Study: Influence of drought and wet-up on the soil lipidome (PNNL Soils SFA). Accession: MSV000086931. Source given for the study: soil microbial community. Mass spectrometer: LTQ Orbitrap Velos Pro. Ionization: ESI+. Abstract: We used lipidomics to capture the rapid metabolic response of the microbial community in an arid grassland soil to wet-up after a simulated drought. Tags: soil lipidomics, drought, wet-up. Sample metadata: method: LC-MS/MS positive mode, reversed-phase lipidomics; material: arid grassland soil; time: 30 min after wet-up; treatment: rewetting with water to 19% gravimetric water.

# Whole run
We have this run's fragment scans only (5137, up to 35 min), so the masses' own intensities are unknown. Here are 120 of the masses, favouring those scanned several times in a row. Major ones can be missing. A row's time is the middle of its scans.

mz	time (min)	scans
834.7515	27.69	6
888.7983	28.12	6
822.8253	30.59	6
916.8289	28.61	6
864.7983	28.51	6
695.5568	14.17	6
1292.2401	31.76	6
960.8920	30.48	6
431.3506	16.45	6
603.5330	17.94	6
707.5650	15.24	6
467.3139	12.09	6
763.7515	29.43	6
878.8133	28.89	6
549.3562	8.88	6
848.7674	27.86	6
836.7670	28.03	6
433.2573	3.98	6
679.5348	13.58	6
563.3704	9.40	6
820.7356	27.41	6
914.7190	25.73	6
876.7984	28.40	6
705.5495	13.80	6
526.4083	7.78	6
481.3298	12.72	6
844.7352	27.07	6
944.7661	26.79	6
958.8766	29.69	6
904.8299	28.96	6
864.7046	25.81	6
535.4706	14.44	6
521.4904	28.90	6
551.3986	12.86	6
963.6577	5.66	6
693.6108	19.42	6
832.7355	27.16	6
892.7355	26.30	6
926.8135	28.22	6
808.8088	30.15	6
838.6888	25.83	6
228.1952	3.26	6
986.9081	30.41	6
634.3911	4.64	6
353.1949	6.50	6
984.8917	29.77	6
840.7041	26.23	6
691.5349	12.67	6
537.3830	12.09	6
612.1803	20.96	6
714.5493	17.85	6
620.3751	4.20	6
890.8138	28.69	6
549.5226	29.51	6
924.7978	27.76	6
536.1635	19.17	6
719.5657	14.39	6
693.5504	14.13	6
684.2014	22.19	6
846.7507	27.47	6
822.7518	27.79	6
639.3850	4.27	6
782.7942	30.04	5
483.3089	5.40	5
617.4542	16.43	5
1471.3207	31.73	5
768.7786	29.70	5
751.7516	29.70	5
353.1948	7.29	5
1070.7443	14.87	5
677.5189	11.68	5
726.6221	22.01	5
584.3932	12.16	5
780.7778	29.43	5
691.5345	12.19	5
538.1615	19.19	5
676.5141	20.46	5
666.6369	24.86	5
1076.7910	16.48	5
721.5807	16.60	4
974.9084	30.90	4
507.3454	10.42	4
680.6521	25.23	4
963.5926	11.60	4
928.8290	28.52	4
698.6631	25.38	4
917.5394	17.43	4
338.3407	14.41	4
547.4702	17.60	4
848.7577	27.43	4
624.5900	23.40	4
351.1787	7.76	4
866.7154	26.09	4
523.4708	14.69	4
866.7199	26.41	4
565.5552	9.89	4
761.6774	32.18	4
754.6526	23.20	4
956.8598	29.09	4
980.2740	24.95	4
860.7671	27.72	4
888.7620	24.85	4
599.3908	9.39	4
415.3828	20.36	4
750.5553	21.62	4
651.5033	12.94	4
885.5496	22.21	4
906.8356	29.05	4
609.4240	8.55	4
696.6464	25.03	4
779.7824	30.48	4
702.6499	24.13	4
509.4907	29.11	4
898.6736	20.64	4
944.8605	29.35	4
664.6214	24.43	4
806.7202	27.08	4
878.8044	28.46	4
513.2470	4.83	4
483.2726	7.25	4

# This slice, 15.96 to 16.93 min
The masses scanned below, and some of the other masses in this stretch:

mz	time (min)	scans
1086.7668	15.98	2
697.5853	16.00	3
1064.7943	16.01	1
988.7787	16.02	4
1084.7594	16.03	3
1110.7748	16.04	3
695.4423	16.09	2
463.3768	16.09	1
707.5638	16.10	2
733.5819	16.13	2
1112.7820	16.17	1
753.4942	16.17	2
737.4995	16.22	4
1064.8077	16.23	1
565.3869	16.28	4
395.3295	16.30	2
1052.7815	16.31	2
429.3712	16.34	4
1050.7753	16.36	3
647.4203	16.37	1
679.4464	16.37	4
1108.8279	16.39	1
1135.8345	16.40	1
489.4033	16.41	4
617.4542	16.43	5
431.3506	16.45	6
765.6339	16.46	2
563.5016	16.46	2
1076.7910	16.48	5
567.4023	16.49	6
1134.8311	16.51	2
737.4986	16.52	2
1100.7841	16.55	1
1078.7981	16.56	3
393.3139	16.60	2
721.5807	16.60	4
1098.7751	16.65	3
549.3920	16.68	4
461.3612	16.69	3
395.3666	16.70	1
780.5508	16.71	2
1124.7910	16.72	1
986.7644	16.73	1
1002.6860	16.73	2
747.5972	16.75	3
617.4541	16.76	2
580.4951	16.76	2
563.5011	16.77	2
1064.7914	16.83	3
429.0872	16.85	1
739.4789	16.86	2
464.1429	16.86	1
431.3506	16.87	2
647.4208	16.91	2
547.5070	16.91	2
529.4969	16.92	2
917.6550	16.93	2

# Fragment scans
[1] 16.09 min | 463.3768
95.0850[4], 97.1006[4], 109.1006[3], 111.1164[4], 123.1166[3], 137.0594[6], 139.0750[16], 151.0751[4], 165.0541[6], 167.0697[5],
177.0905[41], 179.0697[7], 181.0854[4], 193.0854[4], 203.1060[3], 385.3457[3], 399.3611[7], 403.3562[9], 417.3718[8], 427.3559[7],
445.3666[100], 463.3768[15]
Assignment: C29H51O4+; most likely C29H50O4 as [M+H]+. No structure assigned.
Structure candidates for C29H50O4 [M+H]+, most likely first:
- CC1=C(C)C(=O)C2(CCC(C)(O)CCCC(C)CCCC(C)CCCC(C)C)OC2(C)C1=O 0.12
- Alpha-Tocospiro A, CC(=O)C1(O)C(C)=C(C)C(=O)C12CCC(C)(CCCC(C)CCCC(C)CCCC(C)C)O2 0.11
- CC1=C(CCC(C)(O)CCCC(C)CCCC(C)CCCC(C)C)C(=O)C2(C)OC2(C)C1=O 0.11
- CC(=O)C12OC(C)(CCCC(C)CCCC(C)CCCC(C)C)CCC1(O)C(=O)C(C)=C2C 0.05
- CC1=C2CCC(C)(CCCC(C)CCCC(C)CCCC(C)C)OC23OC3(C)C(C)(O)C1=O 0.03
- not listed 0.58
Annotated peaks:
- 95.0850 = C7H11+
- 137.0594 = C8H9O2+
- 139.0750 = C8H11O2+
- 165.0541 = C9H9O3+
- 167.0697 = C9H11O3+
- 177.0905 = C11H13O2+
- 179.0697 = C10H11O3+
- 193.0854 = C11H13O3+
- 399.3611 = C28H47O+
- 403.3562 = C27H47O2+
- 417.3718 = C28H49O2+
- 427.3559 = C29H47O2+
- 445.3666 = C29H49O3+
- 463.3768 = precursor

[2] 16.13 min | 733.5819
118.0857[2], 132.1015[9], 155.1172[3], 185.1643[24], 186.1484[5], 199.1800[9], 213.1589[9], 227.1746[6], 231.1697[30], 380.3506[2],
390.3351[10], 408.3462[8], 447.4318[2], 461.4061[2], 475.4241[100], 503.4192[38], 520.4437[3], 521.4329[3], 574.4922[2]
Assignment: Candidate ion formulas, none certain: C40H82N2O7P+ 0.57. The first would be C40H81N2O7P as [M+H]+. Assuming C40H82N2O7P+: fragment formulas: 503.4192 C29H60O4P+, 475.4241 C28H60O3P+, 408.3462 C25H46NO3+, 390.3351 C25H44NO2+, 231.1697 C11H23N2O3+, 227.1746 C12H23N2O2+, 213.1589 C11H21N2O2+, 199.1800 C11H23N2O+, 186.1484 C10H20NO2+, 185.1643 C10H21N2O+, 132.1015 C6H14NO2+. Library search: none.

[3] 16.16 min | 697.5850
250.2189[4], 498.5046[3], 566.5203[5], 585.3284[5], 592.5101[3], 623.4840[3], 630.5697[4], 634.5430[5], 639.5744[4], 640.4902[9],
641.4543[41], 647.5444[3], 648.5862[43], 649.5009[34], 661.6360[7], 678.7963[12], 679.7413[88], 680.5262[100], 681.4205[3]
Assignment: Likely inorganic or metal-containing ion.

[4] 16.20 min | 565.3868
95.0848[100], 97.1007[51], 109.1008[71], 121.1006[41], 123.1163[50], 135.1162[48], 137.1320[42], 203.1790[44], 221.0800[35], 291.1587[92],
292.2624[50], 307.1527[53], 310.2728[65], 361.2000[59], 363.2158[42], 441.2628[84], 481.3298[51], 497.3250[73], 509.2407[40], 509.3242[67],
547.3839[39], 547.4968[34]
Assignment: C36H53O5+; most likely C36H52O5 as [M+H]+. No structure assigned.
Structure candidates for C36H52O5 [M+H]+, most likely first:
- CCC(C)C(=O)C12C(=O)C3=C(OC(C)(C)C4OC34)C(CC=C(C)C)(CC(CC=C(C)C)C1(C)CCC=C(C)C)C2=O (in silico) 0.11
- C=C(C)C=CCC1(C)C(CC=C(C)C)CC2(CC=C(C)C)C(=O)C3=C(OC(C(C)(C)O)C3)C1(C(=O)C(C)CC)C2=O (in silico) 0.03
- not listed 0.86
Annotated peaks:
- 95.0848 = C7H11+
- 97.1007 = C7H13+
- 109.1008 = C8H13+
- 121.1006 = C9H13+
- 123.1163 = C9H15+
- 135.1162 = C10H15+
- 137.1320 = C10H17+
- 203.1790 = C15H23+
- 221.0800 = C12H13O4+
- 291.1587 = C17H23O4+
- 307.1527 = C17H23O5+
- 361.2000 = C21H29O5+
- 363.2158 = C21H31O5+
- 441.2628 = C27H37O5+
- 481.3298 = C31H45O4+
- 497.3250 = C31H45O5+
- 509.3242 = C32H45O5+

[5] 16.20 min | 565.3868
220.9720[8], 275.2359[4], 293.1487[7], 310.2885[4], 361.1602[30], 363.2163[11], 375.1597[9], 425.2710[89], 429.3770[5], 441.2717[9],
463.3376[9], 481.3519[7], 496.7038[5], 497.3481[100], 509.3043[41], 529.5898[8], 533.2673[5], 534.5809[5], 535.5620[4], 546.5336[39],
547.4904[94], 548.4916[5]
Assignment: Tentative composition C36H53O5+. This scan alone may not settle the call. Some main peaks are unassigned, so the spectrum may be mixed.

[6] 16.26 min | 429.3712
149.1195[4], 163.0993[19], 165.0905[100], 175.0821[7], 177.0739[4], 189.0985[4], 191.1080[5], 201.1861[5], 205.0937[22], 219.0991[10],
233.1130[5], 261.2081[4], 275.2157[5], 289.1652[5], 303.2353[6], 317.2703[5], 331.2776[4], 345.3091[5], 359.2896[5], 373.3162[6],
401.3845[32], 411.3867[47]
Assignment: Tentative composition C29H49O2+. Some main peaks are unassigned, so the spectrum may be mixed.

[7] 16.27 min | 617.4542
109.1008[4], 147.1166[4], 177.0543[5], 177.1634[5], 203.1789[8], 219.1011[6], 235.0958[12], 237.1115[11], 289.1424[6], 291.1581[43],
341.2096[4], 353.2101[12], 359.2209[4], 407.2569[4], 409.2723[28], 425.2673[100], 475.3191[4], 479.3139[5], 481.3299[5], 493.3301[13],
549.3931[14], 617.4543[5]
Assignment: Neutral losses: C5H8 to 549.3931. Candidate ion formulas, none certain: C41H61O4+ 0.87. The first would be C41H60O4 as [M+H]+. Assuming C41H61O4+: fragments: 549.3931 C36H53O4+, 493.3301 C32H45O4+, 481.3299 C31H45O4+, 479.3139 C31H43O4+, 425.2673 C27H37O4+, 409.2723 C27H37O3+, 407.2569 C27H35O3+, 353.2101 C23H29O3+, 291.1581 C17H23O4+, 289.1424 C17H21O4+, 237.1115 C13H17O4+, 235.0958 C13H15O4+, 219.1011 C13H15O3+, 203.1789 C15H23+, 177.1634 C13H21+, 177.0543 C10H9O3+, 147.1166 C11H15+, 109.1008 C8H13+. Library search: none.

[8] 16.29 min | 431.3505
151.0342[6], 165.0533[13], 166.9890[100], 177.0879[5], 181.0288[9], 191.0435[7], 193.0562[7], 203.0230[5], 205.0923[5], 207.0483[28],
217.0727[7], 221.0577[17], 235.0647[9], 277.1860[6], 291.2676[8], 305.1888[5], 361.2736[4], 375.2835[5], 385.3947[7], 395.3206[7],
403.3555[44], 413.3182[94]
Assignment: Tentative composition C28H47O3+. Some main peaks are unassigned, so the spectrum may be mixed.

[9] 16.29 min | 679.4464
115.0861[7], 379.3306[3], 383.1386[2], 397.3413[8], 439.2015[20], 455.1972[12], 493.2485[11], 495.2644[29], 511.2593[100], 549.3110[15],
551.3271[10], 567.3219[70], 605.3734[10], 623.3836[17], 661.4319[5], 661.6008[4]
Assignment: Tentative composition C42H64O5P+.
Structure candidates for C42H63O5P [M+H]+, most likely first:
- CC(C)(C)c1ccc(OP(=O)(Oc2ccc(C(C)(C)C)cc2C(C)(C)C)Oc2ccc(C(C)(C)CO)cc2C(C)(C)C)c(C(C)(C)C)c1 (in silico) 0.14
- not listed 0.86
Annotated peaks:
- 439.2015 = C26H32O4P+
- 455.1972 = C26H32O5P+
- 493.2485 = C30H38O4P+
- 495.2644 = C30H40O4P+
- 511.2593 = C30H40O5P+
- 549.3110 = C34H46O4P+
- 551.3271 = C34H48O4P+
- 567.3219 = C34H48O5P+
- 605.3734 = C38H54O4P+
- 623.3836 = C38H56O5P+

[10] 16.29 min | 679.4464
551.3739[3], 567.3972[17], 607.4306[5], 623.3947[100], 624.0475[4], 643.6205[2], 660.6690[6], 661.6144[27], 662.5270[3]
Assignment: Tentative composition C42H64O5P+. This scan alone may not settle the call. Some main peaks are unassigned, so the spectrum may be mixed.

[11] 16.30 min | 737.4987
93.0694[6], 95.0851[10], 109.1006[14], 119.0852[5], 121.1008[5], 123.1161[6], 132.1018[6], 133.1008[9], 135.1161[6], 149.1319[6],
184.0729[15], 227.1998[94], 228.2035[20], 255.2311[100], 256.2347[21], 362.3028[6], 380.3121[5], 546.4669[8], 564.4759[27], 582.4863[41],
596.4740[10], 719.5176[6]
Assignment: By mass alone: 149.1319 C11H17+, 135.1161 C10H15+, 133.1008 C10H13+, 132.1018 C6H14NO2+, 123.1161 C9H15+, 121.1008 C9H13+, 119.0852 C9H11+, 109.1006 C8H13+, 95.0851 C7H11+, 93.0694 C7H9+. No confident formula. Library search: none.

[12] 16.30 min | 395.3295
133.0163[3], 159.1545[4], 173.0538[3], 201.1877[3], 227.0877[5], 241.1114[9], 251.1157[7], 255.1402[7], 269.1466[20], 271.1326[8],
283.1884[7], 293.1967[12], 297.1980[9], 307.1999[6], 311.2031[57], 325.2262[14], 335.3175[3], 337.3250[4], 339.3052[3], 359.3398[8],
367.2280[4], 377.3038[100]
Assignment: Composition C28H43O+; not identified further. This scan alone may not settle the call. Some main peaks are unassigned, so the spectrum may be mixed.

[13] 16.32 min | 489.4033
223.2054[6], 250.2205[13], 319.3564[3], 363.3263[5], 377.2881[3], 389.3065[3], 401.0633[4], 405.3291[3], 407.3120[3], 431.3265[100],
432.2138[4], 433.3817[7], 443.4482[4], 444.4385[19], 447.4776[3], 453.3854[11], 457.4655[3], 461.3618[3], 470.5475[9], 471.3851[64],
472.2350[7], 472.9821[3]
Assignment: Tentative composition C30H53N2O3+.

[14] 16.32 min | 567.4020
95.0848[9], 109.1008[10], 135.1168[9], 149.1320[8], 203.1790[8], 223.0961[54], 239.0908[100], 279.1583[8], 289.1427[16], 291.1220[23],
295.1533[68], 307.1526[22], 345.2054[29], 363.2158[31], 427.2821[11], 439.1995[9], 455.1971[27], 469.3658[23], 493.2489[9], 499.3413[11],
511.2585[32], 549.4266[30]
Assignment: Tentatively Furoadhyperforin B, CCC(C)C(=O)C12C(=O)C3=C(OC(C(C)(C)O)C3)C(CC=C(C)C)(CC(CC=C(C)C)C1(C)CCC=C(C)C)C2=O or a related isomer (C36H54O5, [M+H]+).
Annotated peaks:
- 95.0848 = C7H11+
- 109.1008 = C8H13+
- 135.1168 = C10H15+
- 149.1320 = C11H17+
- 203.1790 = C15H23+
- 223.0961 = C12H15O4+
- 239.0908 = C12H15O5+
- 279.1583 = C16H23O4+
- 289.1427 = C17H21O4+
- 291.1220 = C16H19O5+
- 295.1533 = C16H23O5+
- 307.1526 = C17H23O5+
- 345.2054 = C21H29O4+
- 363.2158 = C21H31O5+
- 427.2821 = C27H39O4+
- 469.3658 = C31H49O3+
- 499.3413 = C31H47O5+

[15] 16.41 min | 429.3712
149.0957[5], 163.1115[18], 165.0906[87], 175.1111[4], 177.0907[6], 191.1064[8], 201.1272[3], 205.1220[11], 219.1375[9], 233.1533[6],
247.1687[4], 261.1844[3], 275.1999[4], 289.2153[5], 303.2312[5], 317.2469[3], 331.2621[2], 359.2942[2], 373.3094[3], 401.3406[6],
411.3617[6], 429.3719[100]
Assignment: Composition C29H49O2+; not identified further. Likely class: Prenol lipids.
Annotated peaks:
- 149.0957 = C10H13O+
- 163.1115 = C11H15O+
- 165.0906 = C10H13O2+
- 175.1111 = C12H15O+
- 177.0907 = C11H13O2+
- 191.1064 = C12H15O2+
- 205.1220 = C13H17O2+
- 219.1375 = C14H19O2+
- 233.1533 = C15H21O2+
- 247.1687 = C16H23O2+
- 275.1999 = C18H27O2+
- 289.2153 = C19H29O2+
- 303.2312 = C20H31O2+
- 401.3406 = C27H45O2+
- 411.3617 = C29H47O+
- 429.3719 = precursor

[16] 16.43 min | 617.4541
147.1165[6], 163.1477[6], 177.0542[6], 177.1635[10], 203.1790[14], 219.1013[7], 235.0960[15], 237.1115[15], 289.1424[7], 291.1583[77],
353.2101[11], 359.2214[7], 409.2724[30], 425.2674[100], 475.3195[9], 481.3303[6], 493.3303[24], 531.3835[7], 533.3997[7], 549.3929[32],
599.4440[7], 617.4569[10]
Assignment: Neutral losses: C5H8 to 549.3929. Candidate ion formulas, none certain: C41H61O4+ 0.87. The first would be C41H60O4 as [M+H]+. Assuming C41H61O4+: assigned product ions: 599.4440 C41H59O3+, 549.3929 C36H53O4+, 533.3997 C36H53O3+, 531.3835 C36H51O3+, 493.3303 C32H45O4+, 481.3303 C31H45O4+, 475.3195 C32H43O3+, 425.2674 C27H37O4+, 409.2724 C27H37O3+, 359.2214 C22H31O4+, 353.2101 C23H29O3+, 291.1583 C17H23O4+, 289.1424 C17H21O4+, 237.1115 C13H17O4+, 235.0960 C13H15O4+, 219.1013 C13H15O3+, 203.1790 C15H23+, 177.1635 C13H21+, 177.0542 C10H9O3+, 163.1477 C12H19+, 147.1165 C11H15+. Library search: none.

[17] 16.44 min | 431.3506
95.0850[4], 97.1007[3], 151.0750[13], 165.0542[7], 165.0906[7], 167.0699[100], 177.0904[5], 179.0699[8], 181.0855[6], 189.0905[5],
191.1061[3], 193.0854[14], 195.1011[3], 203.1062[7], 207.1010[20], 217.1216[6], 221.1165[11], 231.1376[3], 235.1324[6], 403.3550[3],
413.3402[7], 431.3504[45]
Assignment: Composition C28H47O3+; not identified further.
Annotated peaks:
- 151.0750 = C9H11O2+
- 165.0542 = C9H9O3+
- 165.0906 = C10H13O2+
- 167.0699 = C9H11O3+
- 177.0904 = C11H13O2+
- 179.0699 = C10H11O3+
- 181.0855 = C10H13O3+
- 189.0905 = C12H13O2+
- 193.0854 = C11H13O3+
- 203.1062 = C13H15O2+
- 207.1010 = C12H15O3+
- 217.1216 = C14H17O2+
- 221.1165 = C13H17O3+
- 235.1324 = C14H19O3+
- 413.3402 = C28H45O2+
- 431.3504 = precursor

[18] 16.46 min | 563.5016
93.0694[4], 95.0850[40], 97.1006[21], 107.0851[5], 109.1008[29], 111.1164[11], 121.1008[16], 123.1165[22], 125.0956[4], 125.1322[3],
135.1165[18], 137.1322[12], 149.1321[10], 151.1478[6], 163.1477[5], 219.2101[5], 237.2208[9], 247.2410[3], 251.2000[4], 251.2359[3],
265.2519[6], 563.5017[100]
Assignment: Composition C36H67O4+; not identified further. Likely class: Glycerolipids.
Annotated peaks:
- 93.0694 = C7H9+
- 95.0850 = C7H11+
- 97.1006 = C7H13+
- 107.0851 = C8H11+
- 109.1008 = C8H13+
- 111.1164 = C8H15+
- 121.1008 = C9H13+
- 123.1165 = C9H15+
- 125.0956 = C8H13O+
- 125.1322 = C9H17+
- 135.1165 = C10H15+
- 137.1322 = C10H17+
- 149.1321 = C11H17+
- 151.1478 = C11H19+
- 163.1477 = C12H19+
- 219.2101 = C16H27+
- 237.2208 = C16H29O+
- 247.2410 = C18H31+
- 251.2000 = C16H27O2+
- 251.2359 = C17H31O+
- 265.2519 = C18H33O+
- 563.5017 = precursor

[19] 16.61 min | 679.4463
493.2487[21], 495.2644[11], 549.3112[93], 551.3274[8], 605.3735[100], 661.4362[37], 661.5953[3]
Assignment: Neutral losses: H2O to 661.4362. Candidate ion formulas, none certain: C32H63N4O11+ 0.12. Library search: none.

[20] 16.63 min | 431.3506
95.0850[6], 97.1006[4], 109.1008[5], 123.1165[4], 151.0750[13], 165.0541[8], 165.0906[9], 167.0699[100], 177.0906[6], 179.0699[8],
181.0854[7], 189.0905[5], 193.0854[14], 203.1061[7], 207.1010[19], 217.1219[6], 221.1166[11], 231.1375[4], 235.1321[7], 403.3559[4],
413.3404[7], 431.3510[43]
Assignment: Composition C28H47O3+; not identified further.
Annotated peaks:
- 95.0850 = C7H11+
- 109.1008 = C8H13+
- 151.0750 = C9H11O2+
- 165.0541 = C9H9O3+
- 165.0906 = C10H13O2+
- 167.0699 = C9H11O3+
- 177.0906 = C11H13O2+
- 179.0699 = C10H11O3+
- 181.0854 = C10H13O3+
- 189.0905 = C12H13O2+
- 193.0854 = C11H13O3+
- 203.1061 = C13H15O2+
- 207.1010 = C12H15O3+
- 217.1219 = C14H17O2+
- 221.1166 = C13H17O3+
- 235.1321 = C14H19O3+
- 413.3404 = C28H45O2+
- 431.3510 = precursor

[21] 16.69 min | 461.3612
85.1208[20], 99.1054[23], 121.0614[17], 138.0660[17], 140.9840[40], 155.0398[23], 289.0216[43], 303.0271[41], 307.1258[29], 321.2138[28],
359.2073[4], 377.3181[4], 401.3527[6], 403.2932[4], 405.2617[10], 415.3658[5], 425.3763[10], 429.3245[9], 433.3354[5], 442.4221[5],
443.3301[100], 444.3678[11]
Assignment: Composition C29H49O4+; not identified further. This scan alone may not settle the call. Some main peaks are unassigned, so the spectrum may be mixed.

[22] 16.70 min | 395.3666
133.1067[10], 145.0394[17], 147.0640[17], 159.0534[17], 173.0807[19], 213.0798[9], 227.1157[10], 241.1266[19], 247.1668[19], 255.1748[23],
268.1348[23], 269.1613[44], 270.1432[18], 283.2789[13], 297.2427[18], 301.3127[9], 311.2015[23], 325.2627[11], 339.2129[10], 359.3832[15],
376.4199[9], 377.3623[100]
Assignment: Tentative composition C29H47+. This scan alone may not settle the call. Some main peaks are unassigned, so the spectrum may be mixed.

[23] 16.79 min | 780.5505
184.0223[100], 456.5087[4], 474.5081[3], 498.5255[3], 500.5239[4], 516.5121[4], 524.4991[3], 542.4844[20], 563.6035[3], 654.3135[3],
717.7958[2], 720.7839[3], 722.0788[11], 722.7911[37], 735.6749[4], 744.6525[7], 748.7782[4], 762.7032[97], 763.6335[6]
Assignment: Tentative composition C44H79NO8P+.

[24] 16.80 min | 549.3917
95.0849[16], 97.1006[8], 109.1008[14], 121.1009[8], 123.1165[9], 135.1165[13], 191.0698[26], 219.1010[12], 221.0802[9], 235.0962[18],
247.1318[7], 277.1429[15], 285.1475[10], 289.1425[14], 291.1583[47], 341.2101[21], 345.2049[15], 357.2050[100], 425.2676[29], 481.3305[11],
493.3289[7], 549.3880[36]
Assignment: Tentative composition C36H53O4+. Likely class: Prenol lipids.
Annotated peaks:
- 95.0849 = C7H11+
- 97.1006 = C7H13+
- 109.1008 = C8H13+
- 121.1009 = C9H13+
- 123.1165 = C9H15+
- 135.1165 = C10H15+
- 191.0698 = C11H11O3+
- 219.1010 = C13H15O3+
- 221.0802 = C12H13O4+
- 235.0962 = C13H15O4+
- 247.1318 = C15H19O3+
- 277.1429 = C16H21O4+
- 285.1475 = C18H21O3+
- 289.1425 = C17H21O4+
- 291.1583 = C17H23O4+
- 341.2101 = C22H29O3+
- 345.2049 = C21H29O4+
- 357.2050 = C22H29O4+
- 425.2676 = C27H37O4+
- 481.3305 = C31H45O4+
- 493.3289 = C32H45O4+
- 549.3880 = precursor

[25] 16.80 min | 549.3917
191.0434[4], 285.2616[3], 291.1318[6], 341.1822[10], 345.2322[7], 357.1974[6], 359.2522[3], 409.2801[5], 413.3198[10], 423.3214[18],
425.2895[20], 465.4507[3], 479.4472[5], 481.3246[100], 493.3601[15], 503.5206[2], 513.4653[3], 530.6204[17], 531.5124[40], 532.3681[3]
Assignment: Tentative composition C36H53O4+. This scan alone may not settle the call. Some main peaks are unassigned, so the spectrum may be mixed.

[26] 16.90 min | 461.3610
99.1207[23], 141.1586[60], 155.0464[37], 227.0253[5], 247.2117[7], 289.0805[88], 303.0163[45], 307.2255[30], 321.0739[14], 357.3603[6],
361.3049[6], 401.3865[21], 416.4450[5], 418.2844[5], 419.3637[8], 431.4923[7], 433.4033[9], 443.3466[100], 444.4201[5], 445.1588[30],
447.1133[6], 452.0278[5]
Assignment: Tentative composition C29H49O4+. This scan alone may not settle the call. Some main peaks are unassigned, so the spectrum may be mixed.

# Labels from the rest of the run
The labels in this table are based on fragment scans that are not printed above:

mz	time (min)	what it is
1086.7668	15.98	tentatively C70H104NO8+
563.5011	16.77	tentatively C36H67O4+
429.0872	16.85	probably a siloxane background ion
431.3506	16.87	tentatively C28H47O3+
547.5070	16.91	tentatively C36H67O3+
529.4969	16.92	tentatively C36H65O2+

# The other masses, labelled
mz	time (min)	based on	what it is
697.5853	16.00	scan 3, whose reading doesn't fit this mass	not assigned
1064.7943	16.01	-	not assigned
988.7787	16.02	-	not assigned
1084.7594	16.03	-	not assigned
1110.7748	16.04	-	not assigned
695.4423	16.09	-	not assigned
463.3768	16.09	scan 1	probably C29H50O4 [M+H]+
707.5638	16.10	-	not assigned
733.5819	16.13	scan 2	not assigned
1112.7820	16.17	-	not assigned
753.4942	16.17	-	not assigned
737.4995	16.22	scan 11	not assigned
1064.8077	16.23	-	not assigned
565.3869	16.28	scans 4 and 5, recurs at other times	probably C36H52O5 [M+H]+ (perhaps background, or a peak's tail)
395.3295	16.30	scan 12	probably C28H43O+ (the spectrum may be mixed)
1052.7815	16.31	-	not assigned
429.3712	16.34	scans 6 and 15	tentatively C29H49O2+ (the spectrum may be mixed)
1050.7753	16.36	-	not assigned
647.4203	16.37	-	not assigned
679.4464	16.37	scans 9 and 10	tentatively C42H64O5P+
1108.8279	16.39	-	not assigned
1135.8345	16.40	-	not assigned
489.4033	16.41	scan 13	tentatively C30H53N2O3+
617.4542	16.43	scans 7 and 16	not assigned
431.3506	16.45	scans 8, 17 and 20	tentatively C28H47O3+ (the spectrum may be mixed)
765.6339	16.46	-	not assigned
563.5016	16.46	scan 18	C36H67O4+
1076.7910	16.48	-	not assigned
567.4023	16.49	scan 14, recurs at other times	tentatively Furoadhyperforin B or an isomer, C36H54O5 [M+H]+ (perhaps background, or a peak's tail)
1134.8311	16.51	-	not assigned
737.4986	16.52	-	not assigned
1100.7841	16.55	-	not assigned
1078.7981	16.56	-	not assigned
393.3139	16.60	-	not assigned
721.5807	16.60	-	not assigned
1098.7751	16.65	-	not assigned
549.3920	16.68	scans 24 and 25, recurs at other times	tentatively C36H53O4+ (perhaps background, or a peak's tail)
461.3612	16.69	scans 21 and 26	probably C29H49O4+ (the spectrum may be mixed)
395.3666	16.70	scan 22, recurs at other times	tentatively C29H47+ (the spectrum may be mixed) (perhaps background, or a peak's tail)
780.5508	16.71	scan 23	tentatively C44H79NO8P+
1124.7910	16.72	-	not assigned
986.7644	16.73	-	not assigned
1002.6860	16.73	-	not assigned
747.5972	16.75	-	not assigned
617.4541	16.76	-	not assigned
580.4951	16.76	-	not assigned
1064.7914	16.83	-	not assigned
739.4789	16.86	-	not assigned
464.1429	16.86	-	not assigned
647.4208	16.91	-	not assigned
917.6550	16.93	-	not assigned